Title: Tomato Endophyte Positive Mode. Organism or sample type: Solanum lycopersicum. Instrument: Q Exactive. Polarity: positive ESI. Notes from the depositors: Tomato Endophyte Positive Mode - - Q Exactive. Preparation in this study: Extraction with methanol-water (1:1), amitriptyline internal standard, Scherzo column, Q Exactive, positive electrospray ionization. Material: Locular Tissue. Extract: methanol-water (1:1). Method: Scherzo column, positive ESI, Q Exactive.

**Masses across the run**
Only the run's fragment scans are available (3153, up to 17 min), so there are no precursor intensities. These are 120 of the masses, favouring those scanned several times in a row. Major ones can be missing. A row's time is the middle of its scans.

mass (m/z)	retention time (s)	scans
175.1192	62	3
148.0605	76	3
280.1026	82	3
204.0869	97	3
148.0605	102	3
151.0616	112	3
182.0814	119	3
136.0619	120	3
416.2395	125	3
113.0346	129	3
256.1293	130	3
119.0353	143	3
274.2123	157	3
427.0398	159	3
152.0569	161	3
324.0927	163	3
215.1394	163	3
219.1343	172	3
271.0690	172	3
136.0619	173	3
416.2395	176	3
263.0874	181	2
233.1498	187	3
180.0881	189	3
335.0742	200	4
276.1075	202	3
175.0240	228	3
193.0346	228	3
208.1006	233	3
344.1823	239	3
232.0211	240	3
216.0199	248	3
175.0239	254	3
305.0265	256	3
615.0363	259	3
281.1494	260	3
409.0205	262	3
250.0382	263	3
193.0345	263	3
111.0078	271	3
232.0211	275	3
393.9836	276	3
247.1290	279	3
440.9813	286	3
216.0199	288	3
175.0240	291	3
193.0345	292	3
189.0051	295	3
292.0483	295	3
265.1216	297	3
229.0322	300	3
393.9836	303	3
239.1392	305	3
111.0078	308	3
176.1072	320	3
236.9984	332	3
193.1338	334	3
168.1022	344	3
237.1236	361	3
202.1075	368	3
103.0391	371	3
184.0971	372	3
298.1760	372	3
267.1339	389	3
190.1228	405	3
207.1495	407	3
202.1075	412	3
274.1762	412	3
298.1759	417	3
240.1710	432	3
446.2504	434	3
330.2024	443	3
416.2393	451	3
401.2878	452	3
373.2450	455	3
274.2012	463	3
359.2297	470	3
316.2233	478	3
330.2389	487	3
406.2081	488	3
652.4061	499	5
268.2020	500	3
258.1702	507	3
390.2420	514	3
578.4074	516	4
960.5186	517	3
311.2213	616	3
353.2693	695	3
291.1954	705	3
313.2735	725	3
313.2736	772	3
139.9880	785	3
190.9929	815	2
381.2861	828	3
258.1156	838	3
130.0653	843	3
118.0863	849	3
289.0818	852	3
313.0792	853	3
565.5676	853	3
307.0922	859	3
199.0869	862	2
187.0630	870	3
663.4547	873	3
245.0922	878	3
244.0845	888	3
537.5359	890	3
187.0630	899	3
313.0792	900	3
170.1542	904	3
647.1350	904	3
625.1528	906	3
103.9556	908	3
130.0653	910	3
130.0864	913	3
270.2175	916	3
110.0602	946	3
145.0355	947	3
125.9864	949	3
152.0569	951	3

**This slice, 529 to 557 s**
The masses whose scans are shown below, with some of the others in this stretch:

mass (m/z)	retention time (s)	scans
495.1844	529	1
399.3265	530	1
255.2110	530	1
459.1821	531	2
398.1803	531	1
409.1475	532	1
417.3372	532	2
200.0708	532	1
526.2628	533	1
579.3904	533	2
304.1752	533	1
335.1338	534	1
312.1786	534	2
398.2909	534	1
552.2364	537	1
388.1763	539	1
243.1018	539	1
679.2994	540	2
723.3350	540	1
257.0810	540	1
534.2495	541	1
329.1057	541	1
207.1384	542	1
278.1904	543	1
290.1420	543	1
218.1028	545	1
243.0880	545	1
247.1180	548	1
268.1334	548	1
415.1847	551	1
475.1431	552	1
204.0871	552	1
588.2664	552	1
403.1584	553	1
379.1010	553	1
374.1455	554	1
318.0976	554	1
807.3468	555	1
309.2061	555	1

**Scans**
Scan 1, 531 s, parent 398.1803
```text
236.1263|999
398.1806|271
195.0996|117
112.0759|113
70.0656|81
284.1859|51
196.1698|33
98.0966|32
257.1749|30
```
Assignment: Neutral losses: C6H10O5 to 236.1263, C8H13NO5 to 195.0996. By mass alone: 112.0759 C6H10NO+, 70.0656 C4H8N+. Tentative formulas, best first: C19H28NO8+ 0.31. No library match.

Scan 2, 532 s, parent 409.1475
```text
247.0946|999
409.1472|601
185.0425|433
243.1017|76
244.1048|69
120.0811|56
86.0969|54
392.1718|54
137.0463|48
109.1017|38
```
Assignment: C18H26NaO9+; most likely C18H26O9 as [M+Na]+. No structure assigned.
Peak formulas, by exact mass: m/z 185.0425 C6H10NaO5+; m/z 243.1017 C15H15O3+; m/z 247.0946 C12H16NaO4+; m/z 409.1472 C18H26NaO9+ precursor

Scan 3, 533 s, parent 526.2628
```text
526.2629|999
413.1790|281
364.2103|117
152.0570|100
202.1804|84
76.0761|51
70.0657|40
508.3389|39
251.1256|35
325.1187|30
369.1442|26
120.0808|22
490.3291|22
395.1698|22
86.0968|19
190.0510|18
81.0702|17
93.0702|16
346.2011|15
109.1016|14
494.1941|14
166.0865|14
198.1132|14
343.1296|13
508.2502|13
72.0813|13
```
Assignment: C24H41NNaO10+; most likely C24H41NO10 as [M+Na]+. No structure assigned.
Peak formulas, by exact mass: m/z 70.0657 C4H8N+; m/z 72.0813 C4H10N+; m/z 76.0761 C3H10NO+; m/z 81.0702 C6H9+; m/z 86.0968 C5H12N+; m/z 93.0702 C7H9+; m/z 109.1016 C8H13+; m/z 120.0808 C8H10N+; m/z 166.0865 C9H12NO2+; m/z 190.0510 C10H8NO3+; m/z 198.1132 C10H16NO3+; m/z 202.1804 C11H24NO2+; m/z 251.1256 C12H20NaO4+; m/z 364.2103 C18H31NNaO5+; m/z 395.1698 C18H28NaO8+; m/z 413.1790 C18H30NaO9+; m/z 526.2629 C24H41NNaO10+ precursor

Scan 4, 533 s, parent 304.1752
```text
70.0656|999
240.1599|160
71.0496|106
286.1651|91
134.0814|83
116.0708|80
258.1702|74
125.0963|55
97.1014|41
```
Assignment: C14H26NO6+; most likely C14H25NO6 as [M+H]+. No structure assigned.
Chance of each structure for C14H25NO6 [M+H]+: O=C(O)CCCCCCCC(=O)NC(CCCO)C(=O)O (in silico) (11%); none of these (89%)
Peak formulas, by exact mass: m/z 70.0656 C4H8N+; m/z 71.0496 C4H7O+; m/z 97.1014 C7H13+; m/z 116.0708 C5H10NO2+; m/z 125.0963 C8H13O+; m/z 134.0814 C5H12NO3+; m/z 240.1599 C13H22NO3+ loss of CH2O2 + H2O; m/z 258.1702 C13H24NO4+ loss of CH2O2; m/z 286.1651 C14H24NO5+ loss of H2O

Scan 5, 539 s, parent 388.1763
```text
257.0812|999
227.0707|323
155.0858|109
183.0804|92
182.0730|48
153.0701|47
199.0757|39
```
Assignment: Composition C21H26NO6+; not identified further.
Peak formulas, by exact mass: m/z 153.0701 C12H9+; m/z 155.0858 C12H11+; m/z 183.0804 C13H11O+; m/z 227.0707 C14H11O3+; m/z 257.0812 C15H13O4+

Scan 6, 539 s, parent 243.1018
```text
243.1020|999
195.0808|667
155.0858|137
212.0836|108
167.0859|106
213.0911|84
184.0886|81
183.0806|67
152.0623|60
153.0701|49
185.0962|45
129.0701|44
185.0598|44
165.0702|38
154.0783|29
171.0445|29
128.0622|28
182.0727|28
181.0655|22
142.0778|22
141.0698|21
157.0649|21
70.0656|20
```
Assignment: Composition C15H15O3+; not identified further.
Peak formulas, by exact mass: m/z 129.0701 C10H9+; m/z 153.0701 C12H9+ loss of C3H6O3; m/z 155.0858 C12H11+ loss of C3H4O3; m/z 165.0702 C13H9+ loss of C2H6O3; m/z 167.0859 C13H11+ loss of C2H4O3; m/z 171.0445 C11H7O2+ loss of C4H8O; m/z 183.0806 C13H11O+ loss of C2H4O2; m/z 184.0886 C13H12O+•; m/z 185.0598 C12H9O2+ loss of C3H6O; m/z 185.0962 C13H13O+ loss of C2H2O2; m/z 195.0808 C14H11O+ loss of CH4O2; m/z 212.0836 C14H12O2+•; m/z 213.0911 C14H13O2+ loss of CH2O; m/z 243.1020 C15H15O3+ precursor

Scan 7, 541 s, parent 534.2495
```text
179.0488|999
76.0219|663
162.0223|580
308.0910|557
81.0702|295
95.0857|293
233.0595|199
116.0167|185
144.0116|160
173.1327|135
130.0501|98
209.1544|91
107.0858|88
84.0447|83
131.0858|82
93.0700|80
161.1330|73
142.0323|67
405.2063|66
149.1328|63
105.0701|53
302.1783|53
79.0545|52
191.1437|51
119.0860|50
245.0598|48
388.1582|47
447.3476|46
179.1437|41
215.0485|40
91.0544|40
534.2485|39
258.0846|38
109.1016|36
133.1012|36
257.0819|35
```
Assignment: C23H40N3O9S+; most likely C23H39N3O9S as [M+H]+. No structure assigned.
Peak formulas, by exact mass: m/z 76.0219 C2H6NS+; m/z 79.0545 C6H7+; m/z 81.0702 C6H9+; m/z 84.0447 C4H6NO+; m/z 91.0544 C7H7+; m/z 93.0700 C7H9+; m/z 95.0857 C7H11+; m/z 105.0701 C8H9+; m/z 107.0858 C8H11+; m/z 116.0167 C4H6NOS+; m/z 119.0860 C9H11+; m/z 130.0501 C5H8NO3+; m/z 131.0858 C10H11+; m/z 142.0323 C6H8NOS+; m/z 144.0116 C5H6NO2S+; m/z 149.1328 C11H17+; m/z 161.1330 C12H17+; m/z 162.0223 C5H8NO3S+; m/z 173.1327 C13H17+; m/z 179.1437 C12H19O+; m/z 191.1437 C13H19O+; m/z 209.1544 C13H21O2+; m/z 302.1783 C15H28NO3S+; m/z 308.0910 C10H18N3O6S+; m/z 388.1582 C21H26NO4S+; m/z 405.2063 C18H33N2O6S+; m/z 534.2485 C23H40N3O9S+ precursor

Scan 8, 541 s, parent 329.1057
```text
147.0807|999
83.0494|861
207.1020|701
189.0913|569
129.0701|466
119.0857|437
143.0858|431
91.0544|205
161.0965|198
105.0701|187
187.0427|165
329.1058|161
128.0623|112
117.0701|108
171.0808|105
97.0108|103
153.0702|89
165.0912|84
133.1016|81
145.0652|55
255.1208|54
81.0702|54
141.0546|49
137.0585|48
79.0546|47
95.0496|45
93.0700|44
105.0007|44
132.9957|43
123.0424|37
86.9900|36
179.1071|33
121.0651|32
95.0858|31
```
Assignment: C15H21O6S+; most likely C15H20O6S as [M+H]+. No structure assigned.
Peak formulas, by exact mass: m/z 79.0546 C6H7+; m/z 81.0702 C6H9+; m/z 83.0494 C5H7O+; m/z 91.0544 C7H7+; m/z 93.0700 C7H9+; m/z 95.0496 C6H7O+; m/z 97.0108 C5H5S+; m/z 105.0007 C3H5O2S+; m/z 105.0701 C8H9+; m/z 117.0701 C9H9+; m/z 119.0857 C9H11+; m/z 128.0623 C10H8+•; m/z 129.0701 C10H9+; m/z 132.9957 C4H5O3S+; m/z 133.1016 C10H13+; m/z 141.0546 C7H9O3+; m/z 143.0858 C11H11+; m/z 145.0652 C10H9O+; m/z 147.0807 C10H11O+; m/z 153.0702 C12H9+; m/z 161.0965 C11H13O+; m/z 165.0912 C10H13O2+; m/z 171.0808 C12H11O+; m/z 187.0427 C8H11O3S+; m/z 189.0913 C12H13O2+; m/z 207.1020 C12H15O3+; m/z 329.1058 C15H21O6S+ precursor

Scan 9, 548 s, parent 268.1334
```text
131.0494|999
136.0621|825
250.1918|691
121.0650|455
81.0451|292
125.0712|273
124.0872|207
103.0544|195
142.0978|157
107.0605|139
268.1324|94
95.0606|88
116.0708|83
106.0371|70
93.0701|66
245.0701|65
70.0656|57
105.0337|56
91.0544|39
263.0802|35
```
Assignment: Composition C17H18NO2+; not identified further.

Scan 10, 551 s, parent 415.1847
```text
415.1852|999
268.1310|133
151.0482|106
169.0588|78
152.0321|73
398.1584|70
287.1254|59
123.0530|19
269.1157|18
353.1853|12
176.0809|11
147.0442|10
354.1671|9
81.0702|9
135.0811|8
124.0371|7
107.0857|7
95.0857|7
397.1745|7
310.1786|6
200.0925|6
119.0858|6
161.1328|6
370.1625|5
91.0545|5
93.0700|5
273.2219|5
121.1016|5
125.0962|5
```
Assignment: C20H28N2NaO6+; most likely C20H28N2O6 as [M+Na]+. No structure assigned.
Chance of each structure for C20H28N2O6 [M+Na]+: CC(C=CC1(O)C(C)=CC(=O)CC1(C)C)=CC(=O)NC(CCC(N)=O)C(=O)O (45%); none of these (55%)
Peak formulas, by exact mass: m/z 81.0702 C6H9+; m/z 91.0545 C7H7+; m/z 95.0857 C7H11+; m/z 107.0857 C8H11+; m/z 119.0858 C9H11+; m/z 123.0530 C4H8N2NaO+; m/z 124.0371 C4H7NNaO2+; m/z 135.0811 C9H11O+; m/z 147.0442 C9H7O2+; m/z 151.0482 C5H8N2NaO2+; m/z 152.0321 C5H7NNaO3+; m/z 161.1328 C12H17+; m/z 169.0588 C5H10N2NaO3+; m/z 200.0925 C9H14NO4+; m/z 268.1310 C15H19NNaO2+; m/z 269.1157 C15H18NaO3+; m/z 310.1786 C18H25NNaO2+; m/z 353.1853 C19H26N2NaO3+ loss of CH2O3; m/z 354.1671 C19H25NNaO4+ loss of CH3NO2; m/z 370.1625 C19H25NNaO5+ loss of CH3NO; m/z 397.1745 C20H26N2NaO5+ loss of H2O; m/z 398.1584 C20H25NNaO6+ loss of NH3; m/z 415.1852 C20H28N2NaO6+ precursor

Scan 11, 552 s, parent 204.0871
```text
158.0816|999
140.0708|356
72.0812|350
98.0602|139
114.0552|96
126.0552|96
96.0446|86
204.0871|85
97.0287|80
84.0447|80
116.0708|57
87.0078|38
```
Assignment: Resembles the [M+H]+ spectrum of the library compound (CC(NC(CC(=O)O)C(=O)O)C(=O)O, m/z 206.0659); the precursor differs by +CH2 -O. (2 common, 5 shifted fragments) Formula C8H13NO5, [M+H]+. The formula is firmer than the structure.
Peak formulas, by exact mass: m/z 96.0446 C5H6NO+; m/z 98.0602 C5H8NO+; m/z 114.0552 C5H8NO2+ loss of C3H6O3; m/z 116.0708 C5H10NO2+ loss of C3H4O3; m/z 140.0708 C7H10NO2+ loss of CH2O2 + H2O; m/z 158.0816 C7H12NO3+ loss of CH2O2; m/z 204.0871 C8H14NO5+ precursor

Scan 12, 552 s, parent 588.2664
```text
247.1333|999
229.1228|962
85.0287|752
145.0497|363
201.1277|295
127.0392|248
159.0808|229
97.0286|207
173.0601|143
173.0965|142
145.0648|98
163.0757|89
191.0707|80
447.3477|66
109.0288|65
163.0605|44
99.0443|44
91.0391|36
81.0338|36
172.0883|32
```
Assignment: C27H42NO13+; most likely C27H38O13 as [M+NH4]+. No structure assigned.
Peak formulas, by exact mass: m/z 85.0287 C4H5O2+; m/z 97.0286 C5H5O2+; m/z 99.0443 C5H7O2+; m/z 109.0288 C6H5O2+; m/z 127.0392 C6H7O3+; m/z 145.0497 C6H9O4+; m/z 145.0648 C10H9O+; m/z 159.0808 C11H11O+; m/z 163.0605 C6H11O5+; m/z 163.0757 C10H11O2+; m/z 173.0601 C11H9O2+; m/z 173.0965 C12H13O+; m/z 191.0707 C11H11O3+; m/z 201.1277 C14H17O+; m/z 229.1228 C15H17O2+; m/z 247.1333 C15H19O3+

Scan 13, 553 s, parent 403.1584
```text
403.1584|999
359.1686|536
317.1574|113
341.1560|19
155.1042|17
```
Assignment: C16H28NaO10+; most likely C16H28O10 as [M+Na]+. No structure assigned.
Peak formulas, by exact mass: m/z 317.1574 C13H26NaO7+ loss of C3H2O3; m/z 359.1686 C15H28NaO8+ loss of CO2; m/z 403.1584 C16H28NaO10+ precursor

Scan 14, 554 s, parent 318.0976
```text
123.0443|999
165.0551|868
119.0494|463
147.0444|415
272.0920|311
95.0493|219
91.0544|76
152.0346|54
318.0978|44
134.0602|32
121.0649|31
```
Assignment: C16H16NO6+; most likely C16H15NO6 as [M+H]+. No structure assigned. Likely class: Carboxylic acids and derivatives.
Peak formulas, by exact mass: m/z 91.0544 C7H7+; m/z 95.0493 C6H7O+; m/z 119.0494 C8H7O+; m/z 123.0443 C7H7O2+; m/z 147.0444 C9H7O2+; m/z 152.0346 C7H6NO3+; m/z 165.0551 C9H9O3+; m/z 272.0920 C15H14NO4+ loss of CH2O2; m/z 318.0978 C16H16NO6+ precursor

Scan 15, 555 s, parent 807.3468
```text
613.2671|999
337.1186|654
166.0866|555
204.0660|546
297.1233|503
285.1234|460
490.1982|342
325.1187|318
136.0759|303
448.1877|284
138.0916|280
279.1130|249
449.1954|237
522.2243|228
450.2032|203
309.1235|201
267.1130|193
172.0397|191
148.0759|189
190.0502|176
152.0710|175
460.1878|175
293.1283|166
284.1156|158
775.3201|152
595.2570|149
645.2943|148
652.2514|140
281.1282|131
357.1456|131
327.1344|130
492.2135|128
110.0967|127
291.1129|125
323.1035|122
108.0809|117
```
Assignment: C41H51N4O13+; most likely C41H50N4O13 as [M+H]+. No structure assigned.
Chance of each structure for C41H50N4O13 [M+H]+: C=CC1=C(C)C(Cc2[nH]c(C3c4[nH]c(Cc5[nH]c(C=O)c(C)c5CCOC5OC(CO)C(O)C(O)C5O)c(C)c4C(=O)C3C(=O)OC)c(CCC(=O)O)c2C)NC1=O (47%); none of these (53%)
Peak formulas, by exact mass: m/z 108.0809 C7H10N+; m/z 110.0967 C7H12N+; m/z 136.0759 C8H10NO+; m/z 138.0916 C8H12NO+; m/z 148.0759 C9H10NO+; m/z 152.0710 C8H10NO2+; m/z 166.0866 C9H12NO2+; m/z 172.0397 C10H6NO2+; m/z 190.0502 C10H8NO3+; m/z 204.0660 C11H10NO3+; m/z 267.1130 C16H15N2O2+; m/z 279.1130 C17H15N2O2+; m/z 281.1282 C17H17N2O2+; m/z 284.1156 C16H16N2O3+•; m/z 285.1234 C16H17N2O3+; m/z 291.1129 C18H15N2O2+; m/z 293.1283 C18H17N2O2+; m/z 297.1233 C17H17N2O3+; m/z 309.1235 C18H17N2O3+; m/z 323.1035 C18H15N2O4+; m/z 325.1187 C18H17N2O4+; m/z 327.1344 C18H19N2O4+; m/z 337.1186 C19H17N2O4+; m/z 357.1456 C19H21N2O5+; m/z 448.1877 C25H26N3O5+; m/z 449.1954 C27H29O6+; m/z 450.2032 C25H28N3O5+; m/z 460.1878 C26H26N3O5+; m/z 490.1982 C27H28N3O6+; m/z 492.2135 C27H30N3O6+; m/z 522.2243 C28H32N3O7+; m/z 645.2943 C35H41N4O8+; m/z 652.2514 C33H38N3O11+; m/z 775.3201 C40H47N4O12+ loss of CH4O

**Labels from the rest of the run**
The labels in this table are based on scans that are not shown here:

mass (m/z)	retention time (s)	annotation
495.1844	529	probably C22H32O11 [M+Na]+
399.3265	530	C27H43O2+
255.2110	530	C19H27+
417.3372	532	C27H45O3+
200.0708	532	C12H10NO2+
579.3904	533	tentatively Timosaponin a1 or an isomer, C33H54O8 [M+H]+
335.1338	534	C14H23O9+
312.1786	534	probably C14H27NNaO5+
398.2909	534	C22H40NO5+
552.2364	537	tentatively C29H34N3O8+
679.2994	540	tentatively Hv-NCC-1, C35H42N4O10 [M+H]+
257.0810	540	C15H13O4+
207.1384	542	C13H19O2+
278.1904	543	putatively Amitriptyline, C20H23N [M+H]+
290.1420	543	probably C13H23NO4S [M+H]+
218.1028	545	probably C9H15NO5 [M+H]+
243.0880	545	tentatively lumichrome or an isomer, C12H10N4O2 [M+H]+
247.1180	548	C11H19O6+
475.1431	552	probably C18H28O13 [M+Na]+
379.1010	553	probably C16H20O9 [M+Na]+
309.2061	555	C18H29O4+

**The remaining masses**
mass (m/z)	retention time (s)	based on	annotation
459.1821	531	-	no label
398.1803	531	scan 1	no label
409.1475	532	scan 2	probably C18H26O9 [M+Na]+
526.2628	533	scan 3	probably C24H41NO10 [M+Na]+
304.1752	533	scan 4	probably C14H25NO6 [M+H]+
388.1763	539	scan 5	C21H26NO6+
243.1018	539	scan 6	C15H15O3+
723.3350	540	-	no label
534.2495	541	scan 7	probably C23H39N3O9S [M+H]+
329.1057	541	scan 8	probably C15H20O6S [M+H]+
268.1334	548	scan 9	probably C17H18NO2+
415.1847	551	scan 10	probably C20H28N2O6 [M+Na]+
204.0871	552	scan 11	probably C8H13NO5 [M+H]+
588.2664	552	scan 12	probably C27H38O13 [M+NH4]+
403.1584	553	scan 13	probably C16H28O10 [M+Na]+
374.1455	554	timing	probably [M+NH4]+ of the molecule that gives 379.1010 (C16H20O9)
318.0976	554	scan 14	probably C16H15NO6 [M+H]+
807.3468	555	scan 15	probably C41H50N4O13 [M+H]+

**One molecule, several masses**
- At 553 s, 2 masses probably come from one molecule, C16H20O9: 379.1010 [M+Na]+ and 374.1455 [M+NH4]+.